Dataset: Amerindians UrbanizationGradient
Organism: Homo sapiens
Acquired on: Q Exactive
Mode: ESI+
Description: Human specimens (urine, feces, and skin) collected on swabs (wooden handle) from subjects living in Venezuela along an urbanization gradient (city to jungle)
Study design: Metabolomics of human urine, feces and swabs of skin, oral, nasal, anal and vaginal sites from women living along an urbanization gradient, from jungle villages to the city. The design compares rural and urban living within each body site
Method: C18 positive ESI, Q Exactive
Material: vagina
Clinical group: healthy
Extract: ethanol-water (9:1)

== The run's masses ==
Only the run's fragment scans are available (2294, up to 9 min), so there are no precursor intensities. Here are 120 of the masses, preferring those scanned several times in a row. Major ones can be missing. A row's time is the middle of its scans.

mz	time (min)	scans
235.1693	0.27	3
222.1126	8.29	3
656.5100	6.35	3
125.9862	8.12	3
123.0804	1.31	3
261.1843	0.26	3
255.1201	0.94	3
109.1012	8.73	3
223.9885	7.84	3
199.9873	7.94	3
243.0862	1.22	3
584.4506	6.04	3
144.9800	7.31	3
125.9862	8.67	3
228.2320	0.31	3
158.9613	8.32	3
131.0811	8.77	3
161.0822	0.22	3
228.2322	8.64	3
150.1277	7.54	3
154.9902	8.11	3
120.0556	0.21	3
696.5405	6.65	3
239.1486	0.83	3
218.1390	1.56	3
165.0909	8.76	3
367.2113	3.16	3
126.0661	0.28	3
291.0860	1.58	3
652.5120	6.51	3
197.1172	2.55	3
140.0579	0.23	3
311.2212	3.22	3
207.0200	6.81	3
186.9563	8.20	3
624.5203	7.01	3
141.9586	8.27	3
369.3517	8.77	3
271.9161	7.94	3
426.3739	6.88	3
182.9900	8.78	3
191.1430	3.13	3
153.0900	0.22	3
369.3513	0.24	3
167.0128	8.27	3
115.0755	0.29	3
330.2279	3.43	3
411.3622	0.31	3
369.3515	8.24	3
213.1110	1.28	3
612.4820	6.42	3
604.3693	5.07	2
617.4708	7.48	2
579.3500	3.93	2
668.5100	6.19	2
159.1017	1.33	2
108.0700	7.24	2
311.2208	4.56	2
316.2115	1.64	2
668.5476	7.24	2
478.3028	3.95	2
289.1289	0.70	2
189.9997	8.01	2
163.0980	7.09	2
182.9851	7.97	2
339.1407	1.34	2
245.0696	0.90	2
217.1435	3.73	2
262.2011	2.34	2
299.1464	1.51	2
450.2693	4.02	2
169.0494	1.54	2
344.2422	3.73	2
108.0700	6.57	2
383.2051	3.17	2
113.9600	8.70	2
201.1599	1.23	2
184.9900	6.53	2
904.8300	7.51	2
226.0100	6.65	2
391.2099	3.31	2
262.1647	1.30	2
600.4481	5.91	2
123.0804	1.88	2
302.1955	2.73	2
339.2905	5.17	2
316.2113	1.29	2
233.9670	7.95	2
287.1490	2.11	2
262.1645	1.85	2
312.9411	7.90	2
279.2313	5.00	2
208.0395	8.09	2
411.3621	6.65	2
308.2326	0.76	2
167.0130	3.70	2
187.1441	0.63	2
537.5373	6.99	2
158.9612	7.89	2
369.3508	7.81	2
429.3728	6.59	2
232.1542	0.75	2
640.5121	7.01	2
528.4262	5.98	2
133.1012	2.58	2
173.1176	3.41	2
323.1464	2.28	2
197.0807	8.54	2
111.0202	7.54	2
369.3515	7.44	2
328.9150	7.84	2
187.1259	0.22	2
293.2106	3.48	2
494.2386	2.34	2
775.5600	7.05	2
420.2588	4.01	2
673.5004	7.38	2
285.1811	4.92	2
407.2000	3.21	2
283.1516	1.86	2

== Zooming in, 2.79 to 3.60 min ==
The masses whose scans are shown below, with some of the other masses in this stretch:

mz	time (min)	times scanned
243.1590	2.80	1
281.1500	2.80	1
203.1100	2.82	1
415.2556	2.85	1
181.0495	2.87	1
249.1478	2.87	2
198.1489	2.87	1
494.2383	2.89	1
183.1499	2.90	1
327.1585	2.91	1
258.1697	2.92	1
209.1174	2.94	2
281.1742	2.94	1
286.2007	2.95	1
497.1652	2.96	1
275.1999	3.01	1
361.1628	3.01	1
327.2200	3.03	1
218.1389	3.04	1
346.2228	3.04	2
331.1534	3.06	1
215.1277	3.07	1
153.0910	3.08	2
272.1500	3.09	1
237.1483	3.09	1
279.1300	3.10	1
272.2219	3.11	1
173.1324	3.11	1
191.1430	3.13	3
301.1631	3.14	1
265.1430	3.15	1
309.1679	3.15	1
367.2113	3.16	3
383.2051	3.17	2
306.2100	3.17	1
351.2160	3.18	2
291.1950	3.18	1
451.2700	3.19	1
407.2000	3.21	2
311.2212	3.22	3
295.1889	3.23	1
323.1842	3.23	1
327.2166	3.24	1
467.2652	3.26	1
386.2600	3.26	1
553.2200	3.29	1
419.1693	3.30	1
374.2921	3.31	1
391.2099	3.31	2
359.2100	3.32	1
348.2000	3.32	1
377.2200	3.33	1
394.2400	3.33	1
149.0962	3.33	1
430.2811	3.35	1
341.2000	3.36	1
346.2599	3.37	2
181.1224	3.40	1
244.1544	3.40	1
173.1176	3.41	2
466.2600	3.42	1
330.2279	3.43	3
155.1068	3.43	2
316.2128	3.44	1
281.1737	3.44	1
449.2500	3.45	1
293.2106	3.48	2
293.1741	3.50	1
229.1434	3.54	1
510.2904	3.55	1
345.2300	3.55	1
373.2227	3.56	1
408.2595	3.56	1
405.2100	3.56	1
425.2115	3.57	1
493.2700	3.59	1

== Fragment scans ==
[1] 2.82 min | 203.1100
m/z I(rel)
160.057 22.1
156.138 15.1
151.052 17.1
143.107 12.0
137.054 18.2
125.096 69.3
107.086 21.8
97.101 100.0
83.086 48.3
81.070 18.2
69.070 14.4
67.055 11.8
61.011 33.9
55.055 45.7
Ion formula C10H19O2S+; adduct and structure open. Estimated probability 0.98.
Assigned peaks: 143.107 C8H15O2+ (C2H4S lost); 107.086 C8H11+; 97.101 C7H13+; 83.086 C6H11+; 81.070 C6H9+; 69.070 C5H9+; 67.055 C5H7+; 61.011 C2H5S+; 55.055 C4H7+

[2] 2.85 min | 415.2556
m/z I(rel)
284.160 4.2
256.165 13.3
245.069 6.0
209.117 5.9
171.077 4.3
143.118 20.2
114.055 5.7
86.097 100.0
C19H35N4O6+; most likely C19H34N4O6 as [M+H]+. No structure assigned. Estimated probability 0.91. Class: Polypeptides.
Assigned peaks: 284.160 C13H22N3O4+; 256.165 C12H22N3O3+; 209.117 C12H17O3+; 171.077 C7H11N2O3+; 143.118 C7H15N2O+; 114.055 C5H8NO2+; 86.097 C5H12N+

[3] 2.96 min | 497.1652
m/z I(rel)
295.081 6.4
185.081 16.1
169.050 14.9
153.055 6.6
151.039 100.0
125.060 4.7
Ion formula C23H29O12+; adduct and structure open. Estimated probability 1.00. Class: Tannins.
Assigned peaks: 295.081 C14H15O7+; 185.081 C9H13O4+; 169.050 C8H9O4+; 153.055 C8H9O3+; 151.039 C8H7O3+; 125.060 C7H9O2+

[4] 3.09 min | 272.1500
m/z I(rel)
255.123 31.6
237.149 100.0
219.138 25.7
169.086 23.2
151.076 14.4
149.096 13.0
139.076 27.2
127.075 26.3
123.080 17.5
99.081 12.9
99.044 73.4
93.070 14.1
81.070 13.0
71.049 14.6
Tentative composition C13H22NO5+. Estimated probability 0.63.
Assigned peaks: 255.123 C13H19O5+ (NH3 lost); 169.086 C9H13O3+; 151.076 C9H11O2+; 149.096 C10H13O+; 139.076 C8H11O2+; 127.075 C7H11O2+; 99.081 C6H11O+; 99.044 C5H7O2+; 93.070 C7H9+; 81.070 C6H9+; 71.049 C4H7O+

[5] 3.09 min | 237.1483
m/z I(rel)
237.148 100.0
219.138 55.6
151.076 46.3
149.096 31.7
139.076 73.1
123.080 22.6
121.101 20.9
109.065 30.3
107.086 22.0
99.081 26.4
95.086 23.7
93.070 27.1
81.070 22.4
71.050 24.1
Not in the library, but it fragments like 1,7,7-Trimethyl-1,2,3,3a,5a,6,7,8-Octahydrocyclopenta[c]pentalene-4-Carboxylic Acid (CC1CCC2C(C(=O)O)=CC3CC(C)(C)CC132) offset by +1.9793 = +O -CH2. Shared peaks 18, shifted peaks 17. So [M+H]+ of C14H20O3. The formula is firmer than the structure.
Assigned peaks: 237.148 C14H21O3+ (precursor); 219.138 C14H19O2+ (H2O lost); 151.076 C9H11O2+ (C5H10O lost); 149.096 C10H13O+ (C4H8O2 lost); 139.076 C8H11O2+ (C6H10O lost); 109.065 C7H9O+; 107.086 C8H11+; 95.086 C7H11+; 93.070 C7H9+; 81.070 C6H9+; 71.050 C4H7O+

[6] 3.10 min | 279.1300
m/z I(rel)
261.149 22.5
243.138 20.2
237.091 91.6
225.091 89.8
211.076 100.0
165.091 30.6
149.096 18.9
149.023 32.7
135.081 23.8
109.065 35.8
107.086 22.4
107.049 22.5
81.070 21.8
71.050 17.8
Fragments with one fitting formula: 109.065 C7H9O+, 107.086 C8H11+, 107.049 C7H7O+, 81.070 C6H9+, 71.050 C4H7O+.

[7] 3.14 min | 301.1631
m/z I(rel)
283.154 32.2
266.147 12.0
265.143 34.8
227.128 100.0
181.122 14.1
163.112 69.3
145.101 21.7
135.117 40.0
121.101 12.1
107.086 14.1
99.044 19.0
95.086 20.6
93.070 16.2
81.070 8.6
Tentative composition C15H25O6+. Another ion of the same compound would help confirm this. Estimated probability 0.78.
Assigned peaks: 283.154 C15H23O5+ (H2O lost); 265.143 C15H21O4+ (2 H2O lost); 227.128 C12H19O4+ (C3H6O2 lost); 181.122 C11H17O2+; 163.112 C11H15O+; 145.101 C11H13+; 135.117 C10H15+; 107.086 C8H11+; 99.044 C5H7O2+; 95.086 C7H11+; 93.070 C7H9+; 81.070 C6H9+

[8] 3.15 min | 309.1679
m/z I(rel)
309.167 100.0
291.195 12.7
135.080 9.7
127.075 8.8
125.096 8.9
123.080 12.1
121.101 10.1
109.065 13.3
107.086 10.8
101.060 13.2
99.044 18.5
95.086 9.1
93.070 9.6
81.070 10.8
Tentative composition C15H26NaO5+. Another ion of the same compound would help confirm this. Estimated probability 0.76.
Assigned peaks: 309.167 C15H26NaO5+ (precursor); 135.080 C9H11O+; 127.075 C7H11O2+; 109.065 C7H9O+; 107.086 C8H11+; 101.060 C5H9O2+; 99.044 C5H7O2+; 95.086 C7H11+; 93.070 C7H9+; 81.070 C6H9+

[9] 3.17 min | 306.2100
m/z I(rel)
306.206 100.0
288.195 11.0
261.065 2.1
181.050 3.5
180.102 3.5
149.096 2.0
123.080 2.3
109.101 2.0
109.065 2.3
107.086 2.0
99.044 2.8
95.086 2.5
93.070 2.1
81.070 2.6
Fragments with one fitting formula: 99.044 C5H7O2+, 95.086 C7H11+, 93.070 C7H9+, 81.070 C6H9+.

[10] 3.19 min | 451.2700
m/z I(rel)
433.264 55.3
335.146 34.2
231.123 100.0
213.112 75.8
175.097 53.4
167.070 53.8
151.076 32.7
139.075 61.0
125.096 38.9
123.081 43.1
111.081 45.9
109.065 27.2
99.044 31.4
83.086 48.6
Fragments with one fitting formula: 111.081 C7H11O+, 99.044 C5H7O2+, 83.086 C6H11+. Ranked ion formulas (unconfirmed): C25H39O7+, score 0.37.

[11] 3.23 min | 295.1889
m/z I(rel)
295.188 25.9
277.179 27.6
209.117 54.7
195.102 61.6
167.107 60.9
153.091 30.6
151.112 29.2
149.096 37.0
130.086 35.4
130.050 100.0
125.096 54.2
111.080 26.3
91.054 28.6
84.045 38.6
Ion formula C17H27O4+; adduct and structure open. Estimated probability 0.99.
Assigned peaks: 295.188 C17H27O4+ (precursor); 277.179 C17H25O3+ (H2O lost); 209.117 C12H17O3+ (C5H10O lost); 195.102 C11H15O3+; 167.107 C10H15O2+; 153.091 C9H13O2+; 151.112 C10H15O+; 149.096 C10H13O+; 111.080 C7H11O+; 91.054 C7H7+

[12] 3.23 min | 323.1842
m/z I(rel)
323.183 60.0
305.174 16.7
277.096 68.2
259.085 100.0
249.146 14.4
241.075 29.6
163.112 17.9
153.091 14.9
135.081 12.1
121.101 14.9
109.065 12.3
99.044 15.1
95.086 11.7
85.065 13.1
Tentative composition C16H28NaO5+. A better scan would help confirm this.

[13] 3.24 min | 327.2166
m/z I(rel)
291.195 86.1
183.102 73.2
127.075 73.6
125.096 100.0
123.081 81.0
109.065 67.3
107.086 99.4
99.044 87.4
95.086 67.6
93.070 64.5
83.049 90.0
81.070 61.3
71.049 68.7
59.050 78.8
C18H31O5+; most likely C18H30O5 as [M+H]+. No structure assigned. Estimated probability 0.85.
Assigned peaks: 291.195 C18H27O3+ (2 H2O lost); 183.102 C10H15O3+; 127.075 C7H11O2+; 109.065 C7H9O+; 107.086 C8H11+; 99.044 C5H7O2+; 95.086 C7H11+; 93.070 C7H9+; 83.049 C5H7O+; 81.070 C6H9+; 71.049 C4H7O+; 59.050 C3H7O+

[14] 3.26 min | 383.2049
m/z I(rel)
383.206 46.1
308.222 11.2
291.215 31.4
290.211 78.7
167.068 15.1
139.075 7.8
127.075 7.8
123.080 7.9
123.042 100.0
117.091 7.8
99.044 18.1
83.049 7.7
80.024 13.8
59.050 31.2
Tentative composition C18H32NaO7+. Another ion of the same compound would help confirm this. Estimated probability 0.67.
Assigned peaks: 383.206 C18H32NaO7+ (precursor); 167.068 C7H12NaO3+; 139.075 C8H11O2+; 127.075 C7H11O2+; 123.042 C5H8NaO2+; 117.091 C6H13O2+; 99.044 C5H7O2+; 83.049 C5H7O+; 59.050 C3H7O+

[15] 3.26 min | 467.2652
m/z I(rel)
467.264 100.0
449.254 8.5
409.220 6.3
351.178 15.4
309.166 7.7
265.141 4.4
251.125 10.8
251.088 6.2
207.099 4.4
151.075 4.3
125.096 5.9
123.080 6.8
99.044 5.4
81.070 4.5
Precursor loses H2O to 449.254. Fragments with one fitting formula: 99.044 C5H7O2+, 81.070 C6H9+.

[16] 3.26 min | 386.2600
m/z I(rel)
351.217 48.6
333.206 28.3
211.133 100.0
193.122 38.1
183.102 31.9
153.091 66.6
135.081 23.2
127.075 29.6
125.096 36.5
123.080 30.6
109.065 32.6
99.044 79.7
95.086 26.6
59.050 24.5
Fragments with one fitting formula: 135.081 C9H11O+, 109.065 C7H9O+, 95.086 C7H11+, 59.050 C3H7O+.

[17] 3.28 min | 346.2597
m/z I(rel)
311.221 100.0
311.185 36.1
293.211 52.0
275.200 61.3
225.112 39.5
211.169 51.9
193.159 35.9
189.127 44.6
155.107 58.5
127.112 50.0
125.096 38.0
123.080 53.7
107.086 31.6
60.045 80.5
Tentative composition C18H36NO5+. Estimated probability 0.56.
Assigned peaks: 311.221 C18H31O4+ (H2O + NH3 lost); 293.211 C18H29O3+ (2 H2O + NH3 lost); 275.200 C18H27O2+; 211.169 C13H23O2+; 189.127 C13H17O+; 155.107 C9H15O2+; 127.112 C8H15O+; 107.086 C8H11+

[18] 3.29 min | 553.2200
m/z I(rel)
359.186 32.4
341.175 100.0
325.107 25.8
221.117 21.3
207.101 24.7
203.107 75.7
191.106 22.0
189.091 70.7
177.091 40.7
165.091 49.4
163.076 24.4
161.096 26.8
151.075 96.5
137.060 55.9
Ranked ion formulas (unconfirmed): C34H33O7+, score 0.13.

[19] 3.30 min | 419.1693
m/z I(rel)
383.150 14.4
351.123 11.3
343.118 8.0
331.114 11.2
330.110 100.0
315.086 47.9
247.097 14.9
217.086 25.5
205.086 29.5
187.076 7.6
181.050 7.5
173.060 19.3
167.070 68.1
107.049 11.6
Likely syringaresinol, COc1cc(C2OCC3C(c4cc(OC)c(O)c(OC)c4)OCC23)cc(OC)c1O or a close isomer (C22H26O8, [M+H]+). Estimated probability 0.79.
Assigned peaks: 383.150 C22H23O6+ (2 H2O lost); 351.123 C21H19O5+; 343.118 C19H19O6+ (C3H8O2 lost); 330.110 C18H18O6+•; 315.086 C17H15O6+; 247.097 C14H15O4+; 217.086 C13H13O3+; 205.086 C12H13O3+; 187.076 C12H11O2+; 181.050 C9H9O4+; 173.060 C11H9O2+; 167.070 C9H11O3+; 107.049 C7H7O+
Structure candidates for C22H26O8 [M+H]+, most likely first: syringaresinol, COc1cc(C2OCC3C(c4cc(OC)c(O)c(OC)c4)OCC23)cc(OC)c1O: 0.33; something else: 0.67

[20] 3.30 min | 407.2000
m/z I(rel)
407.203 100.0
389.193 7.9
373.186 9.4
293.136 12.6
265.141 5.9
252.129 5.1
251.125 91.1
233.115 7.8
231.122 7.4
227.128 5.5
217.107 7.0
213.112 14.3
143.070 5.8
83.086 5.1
Fragments with one fitting formula: 143.070 C7H11O3+, 83.086 C6H11+.

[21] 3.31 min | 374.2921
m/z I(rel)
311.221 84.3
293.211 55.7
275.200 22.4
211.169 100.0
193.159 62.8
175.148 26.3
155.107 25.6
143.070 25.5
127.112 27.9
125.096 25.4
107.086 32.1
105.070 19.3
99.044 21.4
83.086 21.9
Fragments with one fitting formula: 143.070 C7H11O3+, 107.086 C8H11+, 105.070 C8H9+, 83.086 C6H11+.

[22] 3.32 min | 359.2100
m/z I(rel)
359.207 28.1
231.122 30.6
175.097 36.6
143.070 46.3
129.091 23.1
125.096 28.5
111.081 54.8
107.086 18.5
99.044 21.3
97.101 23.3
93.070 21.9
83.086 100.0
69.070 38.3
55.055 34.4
Fragments with one fitting formula: 111.081 C7H11O+, 107.086 C8H11+, 97.101 C7H13+, 93.070 C7H9+, 83.086 C6H11+, 69.070 C5H9+, 55.055 C4H7+.

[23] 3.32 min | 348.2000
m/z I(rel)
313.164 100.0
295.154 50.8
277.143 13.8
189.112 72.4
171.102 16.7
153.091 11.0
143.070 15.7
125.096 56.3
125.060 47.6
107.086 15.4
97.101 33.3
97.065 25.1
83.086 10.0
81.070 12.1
Tentative composition C16H30NO7+.
Assigned peaks: 313.164 C16H25O6+ (H2O + NH3 lost); 295.154 C16H23O5+ (2 H2O + NH3 lost); 277.143 C16H21O4+; 189.112 C9H17O4+; 171.102 C9H15O3+; 153.091 C9H13O2+; 143.070 C7H11O3+; 125.060 C7H9O2+; 107.086 C8H11+; 97.101 C7H13+; 97.065 C6H9O+; 83.086 C6H11+; 81.070 C6H9+

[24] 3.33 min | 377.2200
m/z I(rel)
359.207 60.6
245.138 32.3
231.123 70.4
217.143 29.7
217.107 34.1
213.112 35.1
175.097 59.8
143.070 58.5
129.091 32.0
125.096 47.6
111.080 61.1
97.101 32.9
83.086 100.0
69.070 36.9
Fragments with one fitting formula: 97.101 C7H13+, 83.086 C6H11+, 69.070 C5H9+. Ranked ion formulas (unconfirmed): C19H29N4O4+, score 0.10; C22H30N2NaO2+, score 0.08.

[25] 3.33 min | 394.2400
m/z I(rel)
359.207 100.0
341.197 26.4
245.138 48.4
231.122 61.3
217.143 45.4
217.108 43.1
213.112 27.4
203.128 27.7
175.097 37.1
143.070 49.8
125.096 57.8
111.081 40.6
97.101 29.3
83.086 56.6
Fragments with one fitting formula: 143.070 C7H11O3+, 111.081 C7H11O+, 97.101 C7H13+, 83.086 C6H11+.

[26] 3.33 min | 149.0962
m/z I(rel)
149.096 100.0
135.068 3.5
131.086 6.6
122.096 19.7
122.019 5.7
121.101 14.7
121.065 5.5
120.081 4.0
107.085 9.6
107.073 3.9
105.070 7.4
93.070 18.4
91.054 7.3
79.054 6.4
Precursor loses H2O to 131.086, C2H4 to 121.065, C2H2O to 107.085. Fragments with one fitting formula: 131.086 C10H11+, 120.081 C8H10N+, 107.085 C8H11+, 105.070 C8H9+, 93.070 C7H9+, 91.054 C7H7+, 79.054 C6H7+.

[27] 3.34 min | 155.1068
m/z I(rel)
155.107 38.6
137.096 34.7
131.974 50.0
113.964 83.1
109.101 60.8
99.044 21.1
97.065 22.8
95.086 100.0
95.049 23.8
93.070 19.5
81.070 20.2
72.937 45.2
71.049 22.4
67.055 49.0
C9H15O2+; most likely C9H14O2 as [M+H]+. No structure assigned. Estimated probability 0.82.
Assigned peaks: 155.107 C9H15O2+ (precursor); 137.096 C9H13O+ (H2O lost); 109.101 C8H13+ (CH2O2 lost); 99.044 C5H7O2+ (C4H8 lost); 97.065 C6H9O+ (C3H6O lost); 95.086 C7H11+ (C2H4O2 lost); 95.049 C6H7O+ (C3H8O lost); 93.070 C7H9+ (C2H6O2 lost); 81.070 C6H9+ (C3H6O2 lost); 71.049 C4H7O+ (C5H8O lost); 67.055 C5H7+ (C4H8O2 lost)
Structure candidates for C9H14O2 [M+H]+, most likely first: 4-Oxo-2-nonenal, CCCCCC(=O)C=CC=O: 0.06; 5-pentyl-3H-furan-2-one, CCCCCC1=CCC(=O)O1: 0.06; 2-propan-2-ylcyclohexane-1,4-dione, CC(C)C1CC(=O)CCC1=O: 0.03; something else: 0.85

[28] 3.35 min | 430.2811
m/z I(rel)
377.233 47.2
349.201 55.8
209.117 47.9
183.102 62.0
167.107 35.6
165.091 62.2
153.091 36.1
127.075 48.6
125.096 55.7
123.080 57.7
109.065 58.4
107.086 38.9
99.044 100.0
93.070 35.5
C22H40NO7+; most likely C22H36O7 as [M+NH4]+. No structure assigned. A better scan would help confirm this. Estimated probability 0.86.
Assigned peaks: 377.233 C22H33O5+ (2 H2O + NH3 lost); 349.201 C20H29O5+; 209.117 C12H17O3+; 183.102 C10H15O3+; 167.107 C10H15O2+; 165.091 C10H13O2+; 153.091 C9H13O2+; 127.075 C7H11O2+; 109.065 C7H9O+; 107.086 C8H11+; 99.044 C5H7O2+; 93.070 C7H9+

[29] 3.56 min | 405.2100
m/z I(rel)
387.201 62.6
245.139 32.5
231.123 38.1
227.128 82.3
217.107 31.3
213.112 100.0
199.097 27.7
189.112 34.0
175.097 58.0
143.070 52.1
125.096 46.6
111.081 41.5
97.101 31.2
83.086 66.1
Tentative composition C19H33O9+.
Assigned peaks: 387.201 C19H31O8+ (H2O lost); 245.139 C12H21O5+; 231.123 C11H19O5+; 227.128 C12H19O4+; 217.107 C10H17O5+; 213.112 C11H17O4+; 199.097 C10H15O4+; 189.112 C9H17O4+; 175.097 C8H15O4+; 143.070 C7H11O3+; 111.081 C7H11O+; 97.101 C7H13+; 83.086 C6H11+

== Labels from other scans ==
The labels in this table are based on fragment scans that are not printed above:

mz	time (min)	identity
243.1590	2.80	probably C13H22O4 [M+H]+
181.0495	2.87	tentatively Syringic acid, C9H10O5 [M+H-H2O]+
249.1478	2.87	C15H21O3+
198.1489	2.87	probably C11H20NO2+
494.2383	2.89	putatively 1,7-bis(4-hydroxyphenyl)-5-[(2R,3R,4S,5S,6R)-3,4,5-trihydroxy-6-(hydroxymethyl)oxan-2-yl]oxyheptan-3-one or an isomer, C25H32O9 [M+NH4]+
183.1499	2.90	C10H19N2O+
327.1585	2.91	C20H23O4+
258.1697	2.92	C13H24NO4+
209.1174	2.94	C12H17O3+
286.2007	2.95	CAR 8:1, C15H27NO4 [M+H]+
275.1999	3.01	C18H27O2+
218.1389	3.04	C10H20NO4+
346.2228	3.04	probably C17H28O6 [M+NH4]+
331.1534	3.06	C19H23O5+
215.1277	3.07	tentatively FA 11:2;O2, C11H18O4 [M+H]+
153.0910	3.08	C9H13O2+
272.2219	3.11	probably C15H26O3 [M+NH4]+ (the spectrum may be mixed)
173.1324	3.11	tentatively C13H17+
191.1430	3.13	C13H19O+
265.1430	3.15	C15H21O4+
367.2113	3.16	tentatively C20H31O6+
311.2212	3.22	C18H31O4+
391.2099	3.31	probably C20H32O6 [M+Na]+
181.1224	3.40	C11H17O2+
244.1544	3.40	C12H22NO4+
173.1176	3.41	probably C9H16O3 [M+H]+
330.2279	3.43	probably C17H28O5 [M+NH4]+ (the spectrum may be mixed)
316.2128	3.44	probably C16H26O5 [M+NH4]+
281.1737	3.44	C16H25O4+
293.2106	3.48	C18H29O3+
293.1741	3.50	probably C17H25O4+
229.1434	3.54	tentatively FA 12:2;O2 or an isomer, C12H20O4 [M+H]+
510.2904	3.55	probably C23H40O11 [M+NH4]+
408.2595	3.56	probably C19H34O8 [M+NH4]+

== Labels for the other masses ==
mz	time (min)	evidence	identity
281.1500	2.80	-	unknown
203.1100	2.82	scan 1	C10H19O2S+
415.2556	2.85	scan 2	probably C19H34N4O6 [M+H]+
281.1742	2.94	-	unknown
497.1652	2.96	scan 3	C23H29O12+
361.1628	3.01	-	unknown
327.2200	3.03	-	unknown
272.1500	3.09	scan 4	tentatively C13H22NO5+
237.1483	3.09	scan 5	probably C14H20O3 [M+H]+
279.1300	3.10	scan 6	unknown
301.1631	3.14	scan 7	tentatively C15H25O6+
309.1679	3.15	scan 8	tentatively C15H26NaO5+
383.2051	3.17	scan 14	tentatively C18H32NaO7+
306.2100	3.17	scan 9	unknown
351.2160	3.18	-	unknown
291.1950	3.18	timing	probably [M+H-2H2O]+ of the molecule that gives 327.2166 (C18H30O5)
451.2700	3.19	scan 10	unknown
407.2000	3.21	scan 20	unknown
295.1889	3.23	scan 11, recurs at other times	C17H27O4+ (perhaps background, or a peak's tail)
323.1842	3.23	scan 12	tentatively C16H28NaO5+
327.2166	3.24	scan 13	probably C18H30O5 [M+H]+
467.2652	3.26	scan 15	unknown
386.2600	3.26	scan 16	unknown
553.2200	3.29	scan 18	unknown
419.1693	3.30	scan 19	likely syringaresinol or an isomer, C22H26O8 [M+H]+
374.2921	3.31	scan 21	unknown
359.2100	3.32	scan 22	unknown
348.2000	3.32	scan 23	tentatively C16H30NO7+
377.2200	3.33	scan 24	unknown
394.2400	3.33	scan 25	unknown
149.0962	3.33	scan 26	unknown
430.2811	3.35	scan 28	probably C22H36O7 [M+NH4]+
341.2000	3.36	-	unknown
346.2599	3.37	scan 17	tentatively C18H36NO5+
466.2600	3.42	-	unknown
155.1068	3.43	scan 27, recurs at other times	probably C9H14O2 [M+H]+ (perhaps background, or a peak's tail)
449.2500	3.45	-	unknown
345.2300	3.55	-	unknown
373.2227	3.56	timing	probably [M+H-H2O]+ of the molecule that gives 408.2595 (C19H34O8)
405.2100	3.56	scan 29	tentatively C19H33O9+
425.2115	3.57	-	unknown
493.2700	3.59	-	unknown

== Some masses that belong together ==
- At 3.24 min, 2 masses probably come from one molecule, C18H30O5: 327.2166 [M+H]+ and 291.1950 [M+H-2H2O]+.
- At 3.56 min, 2 masses probably come from one molecule, C19H34O8: 408.2595 [M+NH4]+ and 373.2227 [M+H-H2O]+.